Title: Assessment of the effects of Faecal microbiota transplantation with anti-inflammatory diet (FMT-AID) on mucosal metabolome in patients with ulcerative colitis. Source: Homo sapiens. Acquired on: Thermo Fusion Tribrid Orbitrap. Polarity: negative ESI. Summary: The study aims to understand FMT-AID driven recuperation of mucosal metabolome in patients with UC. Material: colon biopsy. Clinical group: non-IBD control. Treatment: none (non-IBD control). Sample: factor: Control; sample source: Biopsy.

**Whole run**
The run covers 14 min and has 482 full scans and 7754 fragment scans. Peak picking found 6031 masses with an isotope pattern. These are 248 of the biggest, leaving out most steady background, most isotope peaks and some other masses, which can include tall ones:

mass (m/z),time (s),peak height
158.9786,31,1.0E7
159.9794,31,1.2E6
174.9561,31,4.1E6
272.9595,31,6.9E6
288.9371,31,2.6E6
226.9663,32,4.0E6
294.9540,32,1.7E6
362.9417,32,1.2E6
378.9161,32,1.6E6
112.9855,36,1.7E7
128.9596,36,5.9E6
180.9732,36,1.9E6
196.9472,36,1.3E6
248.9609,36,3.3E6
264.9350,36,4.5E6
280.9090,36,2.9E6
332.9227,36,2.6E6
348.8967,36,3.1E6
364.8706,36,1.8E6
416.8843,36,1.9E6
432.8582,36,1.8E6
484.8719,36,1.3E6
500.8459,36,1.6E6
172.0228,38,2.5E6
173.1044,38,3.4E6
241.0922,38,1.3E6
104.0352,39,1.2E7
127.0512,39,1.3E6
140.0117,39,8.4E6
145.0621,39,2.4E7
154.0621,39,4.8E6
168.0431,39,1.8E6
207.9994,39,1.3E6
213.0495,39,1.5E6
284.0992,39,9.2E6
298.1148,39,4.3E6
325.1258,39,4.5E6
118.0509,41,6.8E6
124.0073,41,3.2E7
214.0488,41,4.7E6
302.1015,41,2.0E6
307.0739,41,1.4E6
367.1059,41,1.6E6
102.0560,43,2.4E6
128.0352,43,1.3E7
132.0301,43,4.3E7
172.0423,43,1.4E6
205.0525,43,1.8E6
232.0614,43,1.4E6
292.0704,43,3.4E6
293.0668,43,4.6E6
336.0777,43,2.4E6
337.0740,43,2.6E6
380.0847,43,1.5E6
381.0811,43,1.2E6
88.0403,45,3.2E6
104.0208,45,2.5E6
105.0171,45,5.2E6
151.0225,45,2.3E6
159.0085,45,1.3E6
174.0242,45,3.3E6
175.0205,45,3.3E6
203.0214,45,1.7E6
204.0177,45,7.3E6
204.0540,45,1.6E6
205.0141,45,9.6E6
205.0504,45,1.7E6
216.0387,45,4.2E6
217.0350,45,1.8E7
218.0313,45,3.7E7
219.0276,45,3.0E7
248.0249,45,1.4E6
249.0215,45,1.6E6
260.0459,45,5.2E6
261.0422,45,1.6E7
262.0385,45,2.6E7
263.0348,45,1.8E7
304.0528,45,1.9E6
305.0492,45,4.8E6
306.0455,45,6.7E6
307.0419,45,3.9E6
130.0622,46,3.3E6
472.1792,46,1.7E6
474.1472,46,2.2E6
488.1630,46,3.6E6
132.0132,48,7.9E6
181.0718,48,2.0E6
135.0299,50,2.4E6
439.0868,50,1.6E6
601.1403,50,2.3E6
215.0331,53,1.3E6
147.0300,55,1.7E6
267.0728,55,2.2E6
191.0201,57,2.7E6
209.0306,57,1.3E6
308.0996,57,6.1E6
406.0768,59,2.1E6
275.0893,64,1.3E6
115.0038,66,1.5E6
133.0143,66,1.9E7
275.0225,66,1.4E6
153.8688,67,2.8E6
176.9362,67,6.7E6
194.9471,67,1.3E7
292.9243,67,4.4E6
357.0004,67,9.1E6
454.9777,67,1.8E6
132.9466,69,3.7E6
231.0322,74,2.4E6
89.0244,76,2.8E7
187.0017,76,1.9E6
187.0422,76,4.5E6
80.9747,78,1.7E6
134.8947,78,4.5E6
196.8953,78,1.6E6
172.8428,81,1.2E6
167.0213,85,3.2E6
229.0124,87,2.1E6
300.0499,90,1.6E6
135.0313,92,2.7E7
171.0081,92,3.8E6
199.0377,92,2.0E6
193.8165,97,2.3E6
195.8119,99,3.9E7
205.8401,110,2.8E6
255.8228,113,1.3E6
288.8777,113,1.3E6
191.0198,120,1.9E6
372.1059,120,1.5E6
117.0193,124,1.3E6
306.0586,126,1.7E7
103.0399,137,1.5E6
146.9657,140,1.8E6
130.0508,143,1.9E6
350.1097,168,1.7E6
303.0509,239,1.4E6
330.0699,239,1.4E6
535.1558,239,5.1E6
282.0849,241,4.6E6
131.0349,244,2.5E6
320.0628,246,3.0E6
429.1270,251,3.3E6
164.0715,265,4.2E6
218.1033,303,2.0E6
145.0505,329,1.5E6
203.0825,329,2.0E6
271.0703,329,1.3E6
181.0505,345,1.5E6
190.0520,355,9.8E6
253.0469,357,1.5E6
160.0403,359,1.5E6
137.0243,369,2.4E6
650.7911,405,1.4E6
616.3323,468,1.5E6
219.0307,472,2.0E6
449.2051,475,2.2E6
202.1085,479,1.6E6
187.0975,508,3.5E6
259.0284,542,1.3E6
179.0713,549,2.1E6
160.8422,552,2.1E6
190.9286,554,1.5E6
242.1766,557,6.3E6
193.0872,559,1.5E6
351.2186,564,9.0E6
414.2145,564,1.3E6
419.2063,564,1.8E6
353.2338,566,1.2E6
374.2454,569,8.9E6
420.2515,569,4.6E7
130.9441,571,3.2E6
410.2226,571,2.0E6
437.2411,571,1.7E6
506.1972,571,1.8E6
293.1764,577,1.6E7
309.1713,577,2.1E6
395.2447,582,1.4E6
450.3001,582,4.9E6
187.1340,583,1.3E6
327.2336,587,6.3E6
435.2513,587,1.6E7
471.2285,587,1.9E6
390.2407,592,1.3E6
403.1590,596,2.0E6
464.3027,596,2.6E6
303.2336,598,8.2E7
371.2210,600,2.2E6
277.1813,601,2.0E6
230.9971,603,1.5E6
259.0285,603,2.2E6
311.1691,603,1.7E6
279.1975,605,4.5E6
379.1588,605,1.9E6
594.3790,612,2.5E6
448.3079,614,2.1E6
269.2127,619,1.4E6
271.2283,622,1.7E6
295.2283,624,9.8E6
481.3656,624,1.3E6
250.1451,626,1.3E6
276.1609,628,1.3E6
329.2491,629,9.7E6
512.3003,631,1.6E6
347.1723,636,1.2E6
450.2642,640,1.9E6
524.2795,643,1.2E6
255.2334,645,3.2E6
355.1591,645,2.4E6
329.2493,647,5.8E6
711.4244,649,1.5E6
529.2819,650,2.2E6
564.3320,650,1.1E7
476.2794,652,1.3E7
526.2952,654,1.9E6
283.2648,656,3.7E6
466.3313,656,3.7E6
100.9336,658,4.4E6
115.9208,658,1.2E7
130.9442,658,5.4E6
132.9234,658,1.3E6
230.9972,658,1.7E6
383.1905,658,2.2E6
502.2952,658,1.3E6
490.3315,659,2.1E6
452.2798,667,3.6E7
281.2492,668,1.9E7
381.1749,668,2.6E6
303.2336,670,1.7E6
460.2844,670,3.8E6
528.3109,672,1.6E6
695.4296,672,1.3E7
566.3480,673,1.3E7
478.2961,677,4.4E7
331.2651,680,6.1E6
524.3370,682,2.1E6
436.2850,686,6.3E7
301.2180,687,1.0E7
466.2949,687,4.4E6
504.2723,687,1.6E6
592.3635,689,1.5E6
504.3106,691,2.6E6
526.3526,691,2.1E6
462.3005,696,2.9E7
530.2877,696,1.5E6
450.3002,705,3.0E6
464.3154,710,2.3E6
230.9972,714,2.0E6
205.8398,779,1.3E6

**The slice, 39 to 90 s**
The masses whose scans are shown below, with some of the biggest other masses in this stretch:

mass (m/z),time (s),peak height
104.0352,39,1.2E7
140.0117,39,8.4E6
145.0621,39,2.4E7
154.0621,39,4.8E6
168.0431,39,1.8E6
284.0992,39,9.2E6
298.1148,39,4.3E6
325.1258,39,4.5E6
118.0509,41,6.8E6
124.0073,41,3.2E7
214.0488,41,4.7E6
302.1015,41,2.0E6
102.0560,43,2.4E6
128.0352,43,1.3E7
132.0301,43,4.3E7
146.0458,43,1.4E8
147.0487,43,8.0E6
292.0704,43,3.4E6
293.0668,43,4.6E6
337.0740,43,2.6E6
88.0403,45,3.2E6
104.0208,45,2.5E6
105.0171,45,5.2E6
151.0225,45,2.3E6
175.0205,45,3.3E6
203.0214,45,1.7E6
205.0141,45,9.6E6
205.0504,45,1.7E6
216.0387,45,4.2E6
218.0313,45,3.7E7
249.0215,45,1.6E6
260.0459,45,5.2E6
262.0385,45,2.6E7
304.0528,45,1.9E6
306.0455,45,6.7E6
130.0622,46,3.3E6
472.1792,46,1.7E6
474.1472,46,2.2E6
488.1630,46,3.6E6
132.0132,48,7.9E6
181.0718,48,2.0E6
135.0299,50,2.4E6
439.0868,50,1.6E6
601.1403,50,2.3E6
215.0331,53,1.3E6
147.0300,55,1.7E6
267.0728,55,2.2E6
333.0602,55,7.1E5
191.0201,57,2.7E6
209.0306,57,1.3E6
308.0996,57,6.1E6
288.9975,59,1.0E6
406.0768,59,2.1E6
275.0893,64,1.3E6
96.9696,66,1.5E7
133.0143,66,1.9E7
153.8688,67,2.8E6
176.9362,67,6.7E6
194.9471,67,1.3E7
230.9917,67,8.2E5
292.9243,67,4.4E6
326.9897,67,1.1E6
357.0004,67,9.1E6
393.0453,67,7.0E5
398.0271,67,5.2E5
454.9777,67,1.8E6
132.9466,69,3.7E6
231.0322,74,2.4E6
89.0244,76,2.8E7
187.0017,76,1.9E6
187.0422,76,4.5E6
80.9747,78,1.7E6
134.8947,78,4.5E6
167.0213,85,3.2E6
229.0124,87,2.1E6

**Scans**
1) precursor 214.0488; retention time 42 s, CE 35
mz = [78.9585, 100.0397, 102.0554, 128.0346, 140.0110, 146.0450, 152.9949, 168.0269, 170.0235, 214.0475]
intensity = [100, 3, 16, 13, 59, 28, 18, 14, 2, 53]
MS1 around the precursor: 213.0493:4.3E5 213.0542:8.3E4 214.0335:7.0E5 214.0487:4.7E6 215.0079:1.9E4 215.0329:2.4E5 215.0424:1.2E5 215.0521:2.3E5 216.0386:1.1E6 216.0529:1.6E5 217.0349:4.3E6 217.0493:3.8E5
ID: Composition C5H13NO6P-; not identified further.
Peaks: 78.9585 O3P-; 102.0554 C4H8NO2-; 128.0346 C5H6NO3-; 140.0110 C2H7NO4P- (loss of C3H6O2); 152.9949 C3H6O5P- (loss of C2H7NO); 214.0475 C5H13NO6P- (precursor)

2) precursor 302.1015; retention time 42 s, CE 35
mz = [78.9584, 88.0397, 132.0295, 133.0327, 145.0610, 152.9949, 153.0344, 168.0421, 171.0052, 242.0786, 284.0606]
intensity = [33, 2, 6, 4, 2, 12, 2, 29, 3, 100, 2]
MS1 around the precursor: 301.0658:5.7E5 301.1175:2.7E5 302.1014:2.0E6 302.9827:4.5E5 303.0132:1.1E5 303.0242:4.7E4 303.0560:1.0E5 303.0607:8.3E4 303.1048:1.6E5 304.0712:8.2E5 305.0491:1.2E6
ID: Composition C9H21NO8P-; not identified further. Class: Organic phosphoric acids and derivatives.
Ranked candidates: 0.28 Glycero-3-phosphocholine, C[N+](C)(C)CCOP(=O)([O-])OCC(O)CO as [M+HCOO]-; 0.09 CN(C)CCOP(=O)(O)OCC(O)CO as [M+CH3COO]-; 0.05 beta-glycerylphosphocholine, C[N+](C)(C)CCOP(=O)([O-])OC(CO)CO as [M+HCOO]-; 0.58 something else
Peaks: 78.9584 O3P-; 132.0295 C4H6NO4-; 152.9949 C3H6O5P-; 168.0421 C4H11NO4P-; 242.0786 C7H17NO6P- (loss of C2H4O2)

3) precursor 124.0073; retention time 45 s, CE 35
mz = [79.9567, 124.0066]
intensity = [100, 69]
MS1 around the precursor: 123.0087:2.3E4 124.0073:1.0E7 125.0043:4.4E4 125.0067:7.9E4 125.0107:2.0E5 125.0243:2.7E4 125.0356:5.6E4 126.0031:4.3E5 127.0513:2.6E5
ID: [M-H]- of C2H7NO3S: Taurine, NCCS(=O)(=O)O. Class: Organic sulfonic acids and derivatives.
Ranked candidates for C2H7NO3S [M-H]-: 0.97 Taurine, NCCS(=O)(=O)O; 0.03 something else

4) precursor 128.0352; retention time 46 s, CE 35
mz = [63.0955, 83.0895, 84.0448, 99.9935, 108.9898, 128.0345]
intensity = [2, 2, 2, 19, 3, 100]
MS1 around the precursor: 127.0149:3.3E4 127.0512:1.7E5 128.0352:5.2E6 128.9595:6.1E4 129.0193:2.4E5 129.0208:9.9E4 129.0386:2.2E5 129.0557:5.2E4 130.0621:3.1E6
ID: Composition C5H6NO3-; not identified further. This ion alone may not settle the call.

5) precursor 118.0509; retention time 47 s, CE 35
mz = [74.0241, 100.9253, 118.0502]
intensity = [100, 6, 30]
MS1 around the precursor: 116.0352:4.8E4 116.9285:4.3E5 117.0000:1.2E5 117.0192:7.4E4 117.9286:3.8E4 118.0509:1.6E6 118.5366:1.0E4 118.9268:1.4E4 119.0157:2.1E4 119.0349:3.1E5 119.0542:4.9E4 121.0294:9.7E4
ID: [M-H]- of C4H9NO3: threonine, CC(O)C(N)C(=O)O. Class: Carboxylic acids and derivatives.
Ranked candidates for C4H9NO3 [M-H]-: 0.90 threonine, CC(O)C(N)C(=O)O; 0.10 something else
Peaks: 74.0241 C2H4NO2- glycinate; 118.0502 C4H8NO3- (precursor)

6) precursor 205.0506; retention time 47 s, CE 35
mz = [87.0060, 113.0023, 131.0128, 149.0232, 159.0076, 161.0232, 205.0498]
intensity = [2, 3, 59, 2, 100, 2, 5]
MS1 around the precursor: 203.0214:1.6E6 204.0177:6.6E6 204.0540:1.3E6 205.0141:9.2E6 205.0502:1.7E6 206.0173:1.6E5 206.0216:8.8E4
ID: Ion formula probably C11H9O4-. A better scan would help confirm this. The spectrum may be mixed.

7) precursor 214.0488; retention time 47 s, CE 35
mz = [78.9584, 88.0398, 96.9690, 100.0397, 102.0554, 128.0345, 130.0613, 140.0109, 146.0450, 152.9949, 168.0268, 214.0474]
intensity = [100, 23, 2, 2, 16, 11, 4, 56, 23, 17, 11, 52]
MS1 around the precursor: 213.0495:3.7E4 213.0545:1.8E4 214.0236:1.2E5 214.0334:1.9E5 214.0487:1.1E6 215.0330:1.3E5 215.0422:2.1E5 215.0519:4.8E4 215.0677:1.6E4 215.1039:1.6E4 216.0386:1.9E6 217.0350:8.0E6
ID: Composition C5H13NO6P-; not identified further.
Peaks: 78.9584 O3P-; 88.0398 C3H6NO2-; 102.0554 C4H8NO2-; 128.0345 C5H6NO3-; 140.0109 C2H7NO4P- (loss of C3H6O2); 152.9949 C3H6O5P- (loss of C2H7NO); 214.0474 C5H13NO6P- (precursor)

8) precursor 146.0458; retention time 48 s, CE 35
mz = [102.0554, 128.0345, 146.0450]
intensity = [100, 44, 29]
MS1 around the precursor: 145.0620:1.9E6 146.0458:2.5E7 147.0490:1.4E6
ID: [M-H]- of C5H9NO4: glutamic acid, NC(CCC(=O)O)C(=O)O. Class: Carboxylic acids and derivatives.
Ranked candidates for C5H9NO4 [M-H]-: 0.96 glutamic acid, NC(CCC(=O)O)C(=O)O; 0.04 something else
Peaks: 102.0554 C4H8NO2- (loss of CO2); 128.0345 C5H6NO3- (loss of H2O); 146.0450 C5H8NO4- (precursor)

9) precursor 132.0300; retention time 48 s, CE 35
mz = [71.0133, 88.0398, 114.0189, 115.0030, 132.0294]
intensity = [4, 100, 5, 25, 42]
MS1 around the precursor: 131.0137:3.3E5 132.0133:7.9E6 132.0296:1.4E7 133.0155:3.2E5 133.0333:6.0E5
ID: [M-H]- of C4H7NO4; best candidate, uncertain: Aspartic acid, NC(CC(=O)O)C(=O)O. Class: Carboxylic acids and derivatives.
Ranked candidates for C4H7NO4 [M-H]-: 0.55 Aspartic acid, NC(CC(=O)O)C(=O)O; 0.45 something else
Peaks: 71.0133 C3H3O2- (loss of CH3NO2); 88.0398 C3H6NO2- (loss of CO2); 114.0189 C4H4NO3- (loss of H2O); 115.0030 C4H3O4- (loss of NH3); 132.0294 C4H6NO4- (precursor)

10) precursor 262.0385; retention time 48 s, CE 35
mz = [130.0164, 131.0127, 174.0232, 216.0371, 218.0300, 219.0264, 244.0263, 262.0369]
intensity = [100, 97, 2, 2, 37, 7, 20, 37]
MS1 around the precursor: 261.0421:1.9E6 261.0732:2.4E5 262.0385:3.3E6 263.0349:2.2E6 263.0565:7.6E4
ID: Reads as metal adduct ion.

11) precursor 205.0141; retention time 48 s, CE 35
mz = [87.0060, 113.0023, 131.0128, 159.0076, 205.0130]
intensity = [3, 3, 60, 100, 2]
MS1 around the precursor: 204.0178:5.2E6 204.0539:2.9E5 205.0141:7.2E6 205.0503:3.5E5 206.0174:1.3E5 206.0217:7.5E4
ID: Reads as inorganic or metal-containing ion. A better scan would help confirm this.

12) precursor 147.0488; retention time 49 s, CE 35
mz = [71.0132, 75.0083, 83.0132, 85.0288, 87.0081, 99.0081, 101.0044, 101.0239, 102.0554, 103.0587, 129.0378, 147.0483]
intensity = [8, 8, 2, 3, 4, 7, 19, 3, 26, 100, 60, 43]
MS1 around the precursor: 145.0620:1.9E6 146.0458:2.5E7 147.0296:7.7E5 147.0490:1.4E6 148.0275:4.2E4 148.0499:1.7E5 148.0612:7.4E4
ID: Composition C5H8NO4-; not identified further. What was isolated is the M+1 isotope of that ion.

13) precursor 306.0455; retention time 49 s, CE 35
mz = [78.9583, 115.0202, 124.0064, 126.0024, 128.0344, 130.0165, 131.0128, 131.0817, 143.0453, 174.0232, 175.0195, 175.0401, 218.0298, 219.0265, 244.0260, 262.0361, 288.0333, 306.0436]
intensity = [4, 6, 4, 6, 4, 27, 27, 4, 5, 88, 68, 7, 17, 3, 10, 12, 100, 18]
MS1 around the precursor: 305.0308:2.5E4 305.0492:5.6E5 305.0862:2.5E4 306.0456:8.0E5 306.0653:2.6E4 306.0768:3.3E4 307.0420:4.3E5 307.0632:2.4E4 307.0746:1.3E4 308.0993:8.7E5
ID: Losses from the precursor: H2O to 288.0333.

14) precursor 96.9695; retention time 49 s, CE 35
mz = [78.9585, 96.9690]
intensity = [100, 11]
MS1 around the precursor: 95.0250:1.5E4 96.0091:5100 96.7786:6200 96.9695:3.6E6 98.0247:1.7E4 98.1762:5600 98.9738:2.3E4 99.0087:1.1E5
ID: Composition H2O4P-; not identified further. May be an in-source fragment.
Peaks: 78.9585 O3P- (loss of H2O); 96.9690 H2O4P- (precursor)

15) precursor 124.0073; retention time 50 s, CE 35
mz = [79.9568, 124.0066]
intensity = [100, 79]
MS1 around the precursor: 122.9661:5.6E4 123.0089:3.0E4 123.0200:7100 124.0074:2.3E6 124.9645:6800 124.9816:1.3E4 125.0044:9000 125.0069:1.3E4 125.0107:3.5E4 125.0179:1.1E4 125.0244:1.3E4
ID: [M-H]- of C2H7NO3S: Taurine, NCCS(=O)(=O)O. Class: Organic sulfonic acids and derivatives.
Ranked candidates for C2H7NO3S [M-H]-: 0.97 Taurine, NCCS(=O)(=O)O; 0.03 something else

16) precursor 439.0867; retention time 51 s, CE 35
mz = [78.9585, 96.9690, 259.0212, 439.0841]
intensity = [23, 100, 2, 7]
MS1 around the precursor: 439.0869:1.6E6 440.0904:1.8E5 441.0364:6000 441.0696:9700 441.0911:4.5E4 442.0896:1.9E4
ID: C12H24O15P-; most likely C12H25O15P as [M-H]-. No structure assigned.
Peaks: 78.9585 O3P-; 96.9690 H2O4P-; 439.0841 C12H24O15P- (precursor)

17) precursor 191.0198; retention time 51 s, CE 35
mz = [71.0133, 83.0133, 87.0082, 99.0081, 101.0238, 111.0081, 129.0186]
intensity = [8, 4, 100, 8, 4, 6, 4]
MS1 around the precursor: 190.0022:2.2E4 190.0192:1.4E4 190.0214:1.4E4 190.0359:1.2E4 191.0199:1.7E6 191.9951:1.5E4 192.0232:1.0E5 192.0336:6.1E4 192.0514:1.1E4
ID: C6H7O7-; most likely C6H8O7 as [M-H]-. No structure assigned.
Ranked candidates for C6H8O7 [M-H]-: 0.38 O=C(O)C(=O)C(=O)C(O)C(O)CO; 0.62 something else
Peaks: 71.0133 C3H3O2-; 83.0133 C4H3O2-; 87.0082 C3H3O3-; 99.0081 C4H3O3- (loss of C2H4O4); 111.0081 C5H3O3- (loss of CH4O4)

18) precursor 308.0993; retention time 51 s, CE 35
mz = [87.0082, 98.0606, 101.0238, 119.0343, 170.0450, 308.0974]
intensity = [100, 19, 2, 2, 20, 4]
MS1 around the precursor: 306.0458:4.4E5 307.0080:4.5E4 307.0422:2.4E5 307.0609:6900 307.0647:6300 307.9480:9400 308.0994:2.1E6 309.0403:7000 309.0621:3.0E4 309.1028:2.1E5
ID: N-acetylneuraminate, C11H19NO9, [M-H]-, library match (level 2). SMILES CC(=O)NC1C(O)CC(O)(C(=O)O)OC1C(O)C(O)CO Alternative with the same formula: Aceneuramic acid (CC(=O)NC(C(O)CC(=O)C(=O)O)C(O)C(O)C(O)CO). Belongs to Organooxygen compounds.
Peaks: 87.0082 C3H3O3-; 98.0606 C5H8NO-; 119.0343 C4H7O4-; 170.0450 C7H8NO4-; 308.0974 C11H18NO9- (precursor)

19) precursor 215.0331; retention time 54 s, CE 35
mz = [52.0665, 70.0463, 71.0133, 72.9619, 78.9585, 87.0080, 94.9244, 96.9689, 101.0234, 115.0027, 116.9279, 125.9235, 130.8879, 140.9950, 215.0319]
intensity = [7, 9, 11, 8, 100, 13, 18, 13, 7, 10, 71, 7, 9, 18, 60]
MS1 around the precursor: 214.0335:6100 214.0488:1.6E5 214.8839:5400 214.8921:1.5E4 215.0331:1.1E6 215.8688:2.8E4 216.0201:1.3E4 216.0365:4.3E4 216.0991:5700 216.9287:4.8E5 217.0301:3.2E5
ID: Composition C5H12O7P-; not identified further. Class: Organic phosphoric acids and derivatives.
Peaks: 71.0133 C3H3O2-; 78.9585 O3P-; 87.0080 C3H3O3-; 96.9689 H2O4P-; 101.0234 C4H5O3-; 115.0027 C4H3O4-; 140.9950 C2H6O5P- (loss of C3H6O2); 215.0319 C5H12O7P- (precursor)

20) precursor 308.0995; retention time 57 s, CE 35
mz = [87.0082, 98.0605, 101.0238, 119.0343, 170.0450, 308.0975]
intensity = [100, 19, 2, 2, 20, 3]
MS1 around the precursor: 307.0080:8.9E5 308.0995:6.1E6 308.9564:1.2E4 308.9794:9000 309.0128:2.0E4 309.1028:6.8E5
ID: Neutral formula C11H19NO9 ([M-H]-); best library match N-acetylneuraminate, SMILES CC(=O)NC1C(O)CC(O)(C(=O)O)OC1C(O)C(O)CO. Alternative with the same formula: Aceneuramic acid (CC(=O)NC(C(O)CC(=O)C(=O)O)C(O)C(O)C(O)CO). Class: Organooxygen compounds.
Peaks: 87.0082 C3H3O3-; 98.0605 C5H8NO-; 119.0343 C4H7O4-; 170.0450 C7H8NO4-; 308.0975 C11H18NO9- (precursor)

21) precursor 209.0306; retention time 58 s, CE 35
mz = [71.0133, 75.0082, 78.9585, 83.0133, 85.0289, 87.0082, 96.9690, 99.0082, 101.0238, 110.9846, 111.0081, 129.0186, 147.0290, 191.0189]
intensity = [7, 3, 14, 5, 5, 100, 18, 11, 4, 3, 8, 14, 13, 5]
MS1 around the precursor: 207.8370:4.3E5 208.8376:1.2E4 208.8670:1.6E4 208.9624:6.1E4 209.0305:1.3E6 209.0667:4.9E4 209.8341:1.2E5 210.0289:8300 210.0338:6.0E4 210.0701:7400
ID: Composition C6H9O8-; not identified further.
Peaks: 71.0133 C3H3O2-; 83.0133 C4H3O2-; 85.0289 C4H5O2-; 87.0082 C3H3O3-; 99.0082 C4H3O3-; 101.0238 C4H5O3-; 111.0081 C5H3O3-; 129.0186 C5H5O4- (loss of CH4O4); 147.0290 C5H7O5- (loss of CH2O3); 191.0189 C6H7O7- (loss of H2O)

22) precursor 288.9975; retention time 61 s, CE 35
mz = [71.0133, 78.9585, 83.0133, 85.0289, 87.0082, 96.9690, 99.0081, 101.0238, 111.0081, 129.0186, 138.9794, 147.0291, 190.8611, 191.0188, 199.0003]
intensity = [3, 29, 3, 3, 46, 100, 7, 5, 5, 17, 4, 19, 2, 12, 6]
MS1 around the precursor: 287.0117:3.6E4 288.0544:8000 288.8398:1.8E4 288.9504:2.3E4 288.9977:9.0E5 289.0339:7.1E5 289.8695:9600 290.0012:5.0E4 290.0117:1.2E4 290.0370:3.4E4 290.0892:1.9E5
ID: C6H10O11P-; most likely C6H11O11P as [M-H]-. No structure assigned.
Ranked candidates for C6H11O11P [M-H]-: 0.08 O=C(O)C(O)(C(=O)O)C(O)C(O)COP(=O)(O)O (in silico); 0.07 2,3,4-trihydroxy-5-phosphonooxyhexanedioic acid, O=C(O)C(O)C(O)C(O)C(OP(=O)(O)O)C(=O)O; 0.05 2,3,5-trihydroxy-4-phosphonooxyadipic acid, O=C(O)C(O)C(O)C(OP(=O)(O)O)C(O)C(=O)O; 0.03 O=C(O)C(=O)C(O)C(O)C(O)C(O)OP(=O)(O)O (in silico); 0.77 something else
Peaks: 78.9585 O3P-; 87.0082 C3H3O3-; 96.9690 H2O4P-; 99.0081 C4H3O3-; 101.0238 C4H5O3-; 111.0081 C5H3O3-; 129.0186 C5H5O4-; 138.9794 C2H4O5P-; 147.0291 C5H7O5-; 191.0188 C6H7O7- (loss of H3PO4); 199.0003 C4H8O7P- (loss of C2H2O4)

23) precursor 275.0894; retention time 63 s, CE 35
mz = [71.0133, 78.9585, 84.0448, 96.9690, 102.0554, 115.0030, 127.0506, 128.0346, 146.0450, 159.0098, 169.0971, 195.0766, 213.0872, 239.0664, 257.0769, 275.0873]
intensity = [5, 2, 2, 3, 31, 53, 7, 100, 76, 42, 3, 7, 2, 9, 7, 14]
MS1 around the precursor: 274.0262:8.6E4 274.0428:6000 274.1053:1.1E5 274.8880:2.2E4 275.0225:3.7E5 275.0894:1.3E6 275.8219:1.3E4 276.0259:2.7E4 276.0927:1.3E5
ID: Composition C10H15N2O7-; not identified further. Class: Carboxylic acids and derivatives.
Peaks: 71.0133 C3H3O2-; 102.0554 C4H8NO2-; 115.0030 C4H3O4-; 127.0506 C5H7N2O2-; 128.0346 C5H6NO3-; 146.0450 C5H8NO4-; 195.0766 C9H11N2O3- (loss of CH4O4); 239.0664 C10H11N2O5- (loss of 2 H2O); 257.0769 C10H13N2O6- (loss of H2O); 275.0873 C10H15N2O7- (precursor)

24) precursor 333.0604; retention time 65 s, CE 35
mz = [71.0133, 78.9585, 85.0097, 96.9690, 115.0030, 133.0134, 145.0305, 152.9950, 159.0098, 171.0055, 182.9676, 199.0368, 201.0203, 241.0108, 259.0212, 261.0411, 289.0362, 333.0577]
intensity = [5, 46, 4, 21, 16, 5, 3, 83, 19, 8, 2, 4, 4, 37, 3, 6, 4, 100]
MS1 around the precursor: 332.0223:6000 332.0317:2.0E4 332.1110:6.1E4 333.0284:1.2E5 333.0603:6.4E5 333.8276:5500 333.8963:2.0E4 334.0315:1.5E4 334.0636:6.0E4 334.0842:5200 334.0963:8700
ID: C9H18O11P-; most likely C9H19O11P as [M-H]-. No structure assigned.
Ranked candidates for C9H19O11P [M-H]-: 0.33 Glycerylphosphoinositol, O=P(O)(OCC(O)CO)OC1C(O)C(O)C(O)C(O)C1O; 0.05 O=P(O)(OC(CO)CO)OC1C(O)C(O)C(O)C(O)C1O (in silico); 0.62 something else
Peaks: 71.0133 C3H3O2-; 78.9585 O3P-; 96.9690 H2O4P-; 115.0030 C4H3O4-; 133.0134 C4H5O5-; 152.9950 C3H6O5P-; 171.0055 C3H8O6P-; 199.0368 C5H12O6P-; 241.0108 C6H10O8P- (loss of C3H8O3); 259.0212 C6H12O9P- (loss of C3H6O2); 333.0577 C9H18O11P- (precursor)

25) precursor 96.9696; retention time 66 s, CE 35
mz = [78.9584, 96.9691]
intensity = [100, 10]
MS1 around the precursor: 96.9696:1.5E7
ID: Composition H2O4P-; not identified further. May be an in-source fragment.
Peaks: 78.9584 O3P- (loss of H2O); 96.9691 H2O4P- (precursor)

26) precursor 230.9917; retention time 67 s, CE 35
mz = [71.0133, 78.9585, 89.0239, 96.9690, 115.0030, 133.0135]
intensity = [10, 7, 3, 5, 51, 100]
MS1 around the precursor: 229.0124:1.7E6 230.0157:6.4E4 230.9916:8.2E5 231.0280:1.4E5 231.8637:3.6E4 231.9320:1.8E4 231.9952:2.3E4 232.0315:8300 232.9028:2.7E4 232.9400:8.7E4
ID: C4H8O9P-; most likely C4H9O9P as [M-H]-. No structure assigned.
Peaks: 71.0133 C3H3O2-; 78.9585 O3P-; 96.9690 H2O4P-; 115.0030 C4H3O4-; 133.0135 C4H5O5- (loss of H3PO4)

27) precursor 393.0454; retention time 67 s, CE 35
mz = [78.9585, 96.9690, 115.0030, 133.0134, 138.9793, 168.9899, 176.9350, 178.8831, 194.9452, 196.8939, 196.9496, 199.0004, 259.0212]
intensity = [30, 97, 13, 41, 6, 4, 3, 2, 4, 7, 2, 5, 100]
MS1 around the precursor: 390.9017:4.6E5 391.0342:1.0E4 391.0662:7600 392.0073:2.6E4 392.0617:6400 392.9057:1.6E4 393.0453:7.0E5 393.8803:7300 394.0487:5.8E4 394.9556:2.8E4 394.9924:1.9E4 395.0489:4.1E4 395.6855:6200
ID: Composition C10H18O14P-; not identified further. Class: Organooxygen compounds.
Peaks: 78.9585 O3P-; 96.9690 H2O4P-; 115.0030 C4H3O4-; 133.0134 C4H5O5-; 138.9793 C2H4O5P-; 199.0004 C4H8O7P-; 259.0212 C6H12O9P-

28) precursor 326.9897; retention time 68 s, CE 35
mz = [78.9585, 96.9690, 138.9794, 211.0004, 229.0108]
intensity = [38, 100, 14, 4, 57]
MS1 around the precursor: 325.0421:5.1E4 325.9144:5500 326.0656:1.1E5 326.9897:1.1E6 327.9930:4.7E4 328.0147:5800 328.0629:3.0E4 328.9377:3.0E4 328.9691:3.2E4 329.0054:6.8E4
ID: Composition C5H13O12P2-; not identified further.
Peaks: 78.9585 O3P-; 96.9690 H2O4P-; 138.9794 C2H4O5P-; 229.0108 C5H10O8P- (loss of H3PO4)

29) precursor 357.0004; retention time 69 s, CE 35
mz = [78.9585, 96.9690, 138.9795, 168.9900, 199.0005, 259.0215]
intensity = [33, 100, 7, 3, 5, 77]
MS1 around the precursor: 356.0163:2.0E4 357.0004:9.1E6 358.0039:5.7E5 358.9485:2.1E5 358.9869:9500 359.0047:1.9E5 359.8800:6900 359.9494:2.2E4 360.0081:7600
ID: Composition C6H15O13P2-; not identified further.
Peaks: 78.9585 O3P-; 96.9690 H2O4P-; 138.9795 C2H4O5P-; 199.0005 C4H8O7P-; 259.0215 C6H12O9P- (loss of H3PO4)

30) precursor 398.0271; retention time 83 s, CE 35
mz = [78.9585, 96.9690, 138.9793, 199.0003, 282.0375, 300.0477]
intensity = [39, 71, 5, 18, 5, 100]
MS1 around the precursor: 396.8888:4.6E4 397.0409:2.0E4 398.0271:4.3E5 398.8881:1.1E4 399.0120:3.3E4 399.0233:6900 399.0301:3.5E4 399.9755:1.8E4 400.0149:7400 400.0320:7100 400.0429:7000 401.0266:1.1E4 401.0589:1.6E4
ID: Composition C8H18NO13P2-; not identified further.
Peaks: 78.9585 O3P-; 96.9690 H2O4P-; 138.9793 C2H4O5P-; 199.0003 C4H8O7P-; 300.0477 C8H15NO9P- (loss of H3PO4)

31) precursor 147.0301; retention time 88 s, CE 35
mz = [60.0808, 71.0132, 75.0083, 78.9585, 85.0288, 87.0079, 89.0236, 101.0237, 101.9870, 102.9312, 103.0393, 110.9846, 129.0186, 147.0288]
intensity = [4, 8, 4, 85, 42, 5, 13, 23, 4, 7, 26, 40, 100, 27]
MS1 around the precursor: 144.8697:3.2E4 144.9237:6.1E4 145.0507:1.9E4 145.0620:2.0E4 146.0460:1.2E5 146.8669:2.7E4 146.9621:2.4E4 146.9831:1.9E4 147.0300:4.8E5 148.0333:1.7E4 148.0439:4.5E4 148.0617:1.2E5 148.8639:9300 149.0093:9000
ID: Composition C5H7O5-; not identified further.
Peaks: 71.0132 C3H3O2- (loss of C2H4O3); 75.0083 C2H3O3- (loss of C3H4O2); 85.0288 C4H5O2- (loss of CH2O3); 87.0079 C3H3O3- (loss of C2H4O2); 89.0236 C3H5O3- (loss of C2H2O2); 101.0237 C4H5O3- (loss of CH2O2); 103.0393 C4H7O3- (loss of CO2); 129.0186 C5H5O4- (loss of H2O); 147.0288 C5H7O5- (precursor)

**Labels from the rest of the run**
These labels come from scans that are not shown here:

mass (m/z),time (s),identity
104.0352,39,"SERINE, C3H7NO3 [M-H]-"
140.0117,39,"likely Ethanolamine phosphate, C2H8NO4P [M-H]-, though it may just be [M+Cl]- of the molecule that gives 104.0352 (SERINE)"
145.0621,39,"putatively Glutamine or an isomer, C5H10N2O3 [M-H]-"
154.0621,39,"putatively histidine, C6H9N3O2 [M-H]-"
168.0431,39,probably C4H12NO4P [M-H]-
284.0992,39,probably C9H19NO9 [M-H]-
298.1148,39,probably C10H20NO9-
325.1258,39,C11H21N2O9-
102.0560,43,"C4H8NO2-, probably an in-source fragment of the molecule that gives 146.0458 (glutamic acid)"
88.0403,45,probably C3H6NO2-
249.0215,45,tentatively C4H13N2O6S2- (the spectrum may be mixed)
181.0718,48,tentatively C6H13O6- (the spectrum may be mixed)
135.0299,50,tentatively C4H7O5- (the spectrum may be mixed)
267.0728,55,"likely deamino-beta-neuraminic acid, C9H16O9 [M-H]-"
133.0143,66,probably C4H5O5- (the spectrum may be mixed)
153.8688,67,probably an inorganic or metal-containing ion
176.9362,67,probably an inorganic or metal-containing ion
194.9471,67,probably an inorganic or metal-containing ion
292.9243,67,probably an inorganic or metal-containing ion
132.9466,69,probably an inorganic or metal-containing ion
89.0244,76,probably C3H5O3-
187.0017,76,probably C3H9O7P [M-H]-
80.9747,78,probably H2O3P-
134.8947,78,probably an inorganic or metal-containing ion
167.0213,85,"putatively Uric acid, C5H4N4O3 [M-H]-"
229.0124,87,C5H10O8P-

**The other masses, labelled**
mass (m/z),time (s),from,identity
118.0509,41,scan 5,"threonine, C4H9NO3 [M-H]-"
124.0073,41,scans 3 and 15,"Taurine, C2H7NO3S [M-H]-"
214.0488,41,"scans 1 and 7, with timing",probably [M+HCOO]- of the molecule that gives 168.0431 (C4H12NO4P)
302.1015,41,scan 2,C9H21NO8P-
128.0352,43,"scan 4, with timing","C5H6NO3-, probably an in-source fragment of the molecule that gives 146.0458 (glutamic acid)"
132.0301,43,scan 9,"tentatively Aspartic acid, C4H7NO4 [M-H]-"
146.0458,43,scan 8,"glutamic acid, C5H9NO4 [M-H]-"
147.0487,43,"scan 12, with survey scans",probably an isotope peak of 146.0458
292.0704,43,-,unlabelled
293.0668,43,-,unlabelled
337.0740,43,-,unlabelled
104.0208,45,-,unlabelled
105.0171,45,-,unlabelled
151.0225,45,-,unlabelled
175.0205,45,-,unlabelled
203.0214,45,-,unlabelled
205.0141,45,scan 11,probably an inorganic or metal-containing ion
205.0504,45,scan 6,tentatively C11H9O4- (the spectrum may be mixed)
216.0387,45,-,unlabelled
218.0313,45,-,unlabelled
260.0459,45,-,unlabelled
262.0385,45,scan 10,probably a metal adduct ion
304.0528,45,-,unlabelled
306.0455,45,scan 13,unlabelled
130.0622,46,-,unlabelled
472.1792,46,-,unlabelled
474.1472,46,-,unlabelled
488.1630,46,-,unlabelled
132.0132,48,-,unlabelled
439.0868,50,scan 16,probably C12H25O15P [M-H]-
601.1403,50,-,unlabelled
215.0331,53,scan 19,C5H12O7P-
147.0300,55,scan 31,C5H7O5-
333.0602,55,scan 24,probably C9H19O11P [M-H]-
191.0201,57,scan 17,probably C6H8O7 [M-H]-
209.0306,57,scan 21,C6H9O8-
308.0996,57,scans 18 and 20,"putatively N-acetylneuraminate or an isomer, C11H19NO9 [M-H]-"
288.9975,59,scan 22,probably C6H11O11P [M-H]-
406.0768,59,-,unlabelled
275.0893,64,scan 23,C10H15N2O7-
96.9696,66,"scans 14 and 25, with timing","H2O4P-, probably an in-source fragment of the molecule that gives 357.0004 (C6H15O13P2-)"
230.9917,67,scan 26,probably C4H9O9P [M-H]-
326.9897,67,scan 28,C5H13O12P2-
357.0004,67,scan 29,C6H15O13P2-
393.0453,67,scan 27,C10H18O14P-
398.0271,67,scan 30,C8H18NO13P2-
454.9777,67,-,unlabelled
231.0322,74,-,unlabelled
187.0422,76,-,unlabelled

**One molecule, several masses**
- At 39 s, 2 masses probably come from one molecule, C4H12NO4P: 168.0431 [M-H]- and 214.0488 [M+HCOO]-.
- At 43 s, 3 masses probably come from one molecule, glutamic acid (C5H9NO4): 146.0458 [M-H]-, 102.0560 fragment and 128.0352 fragment.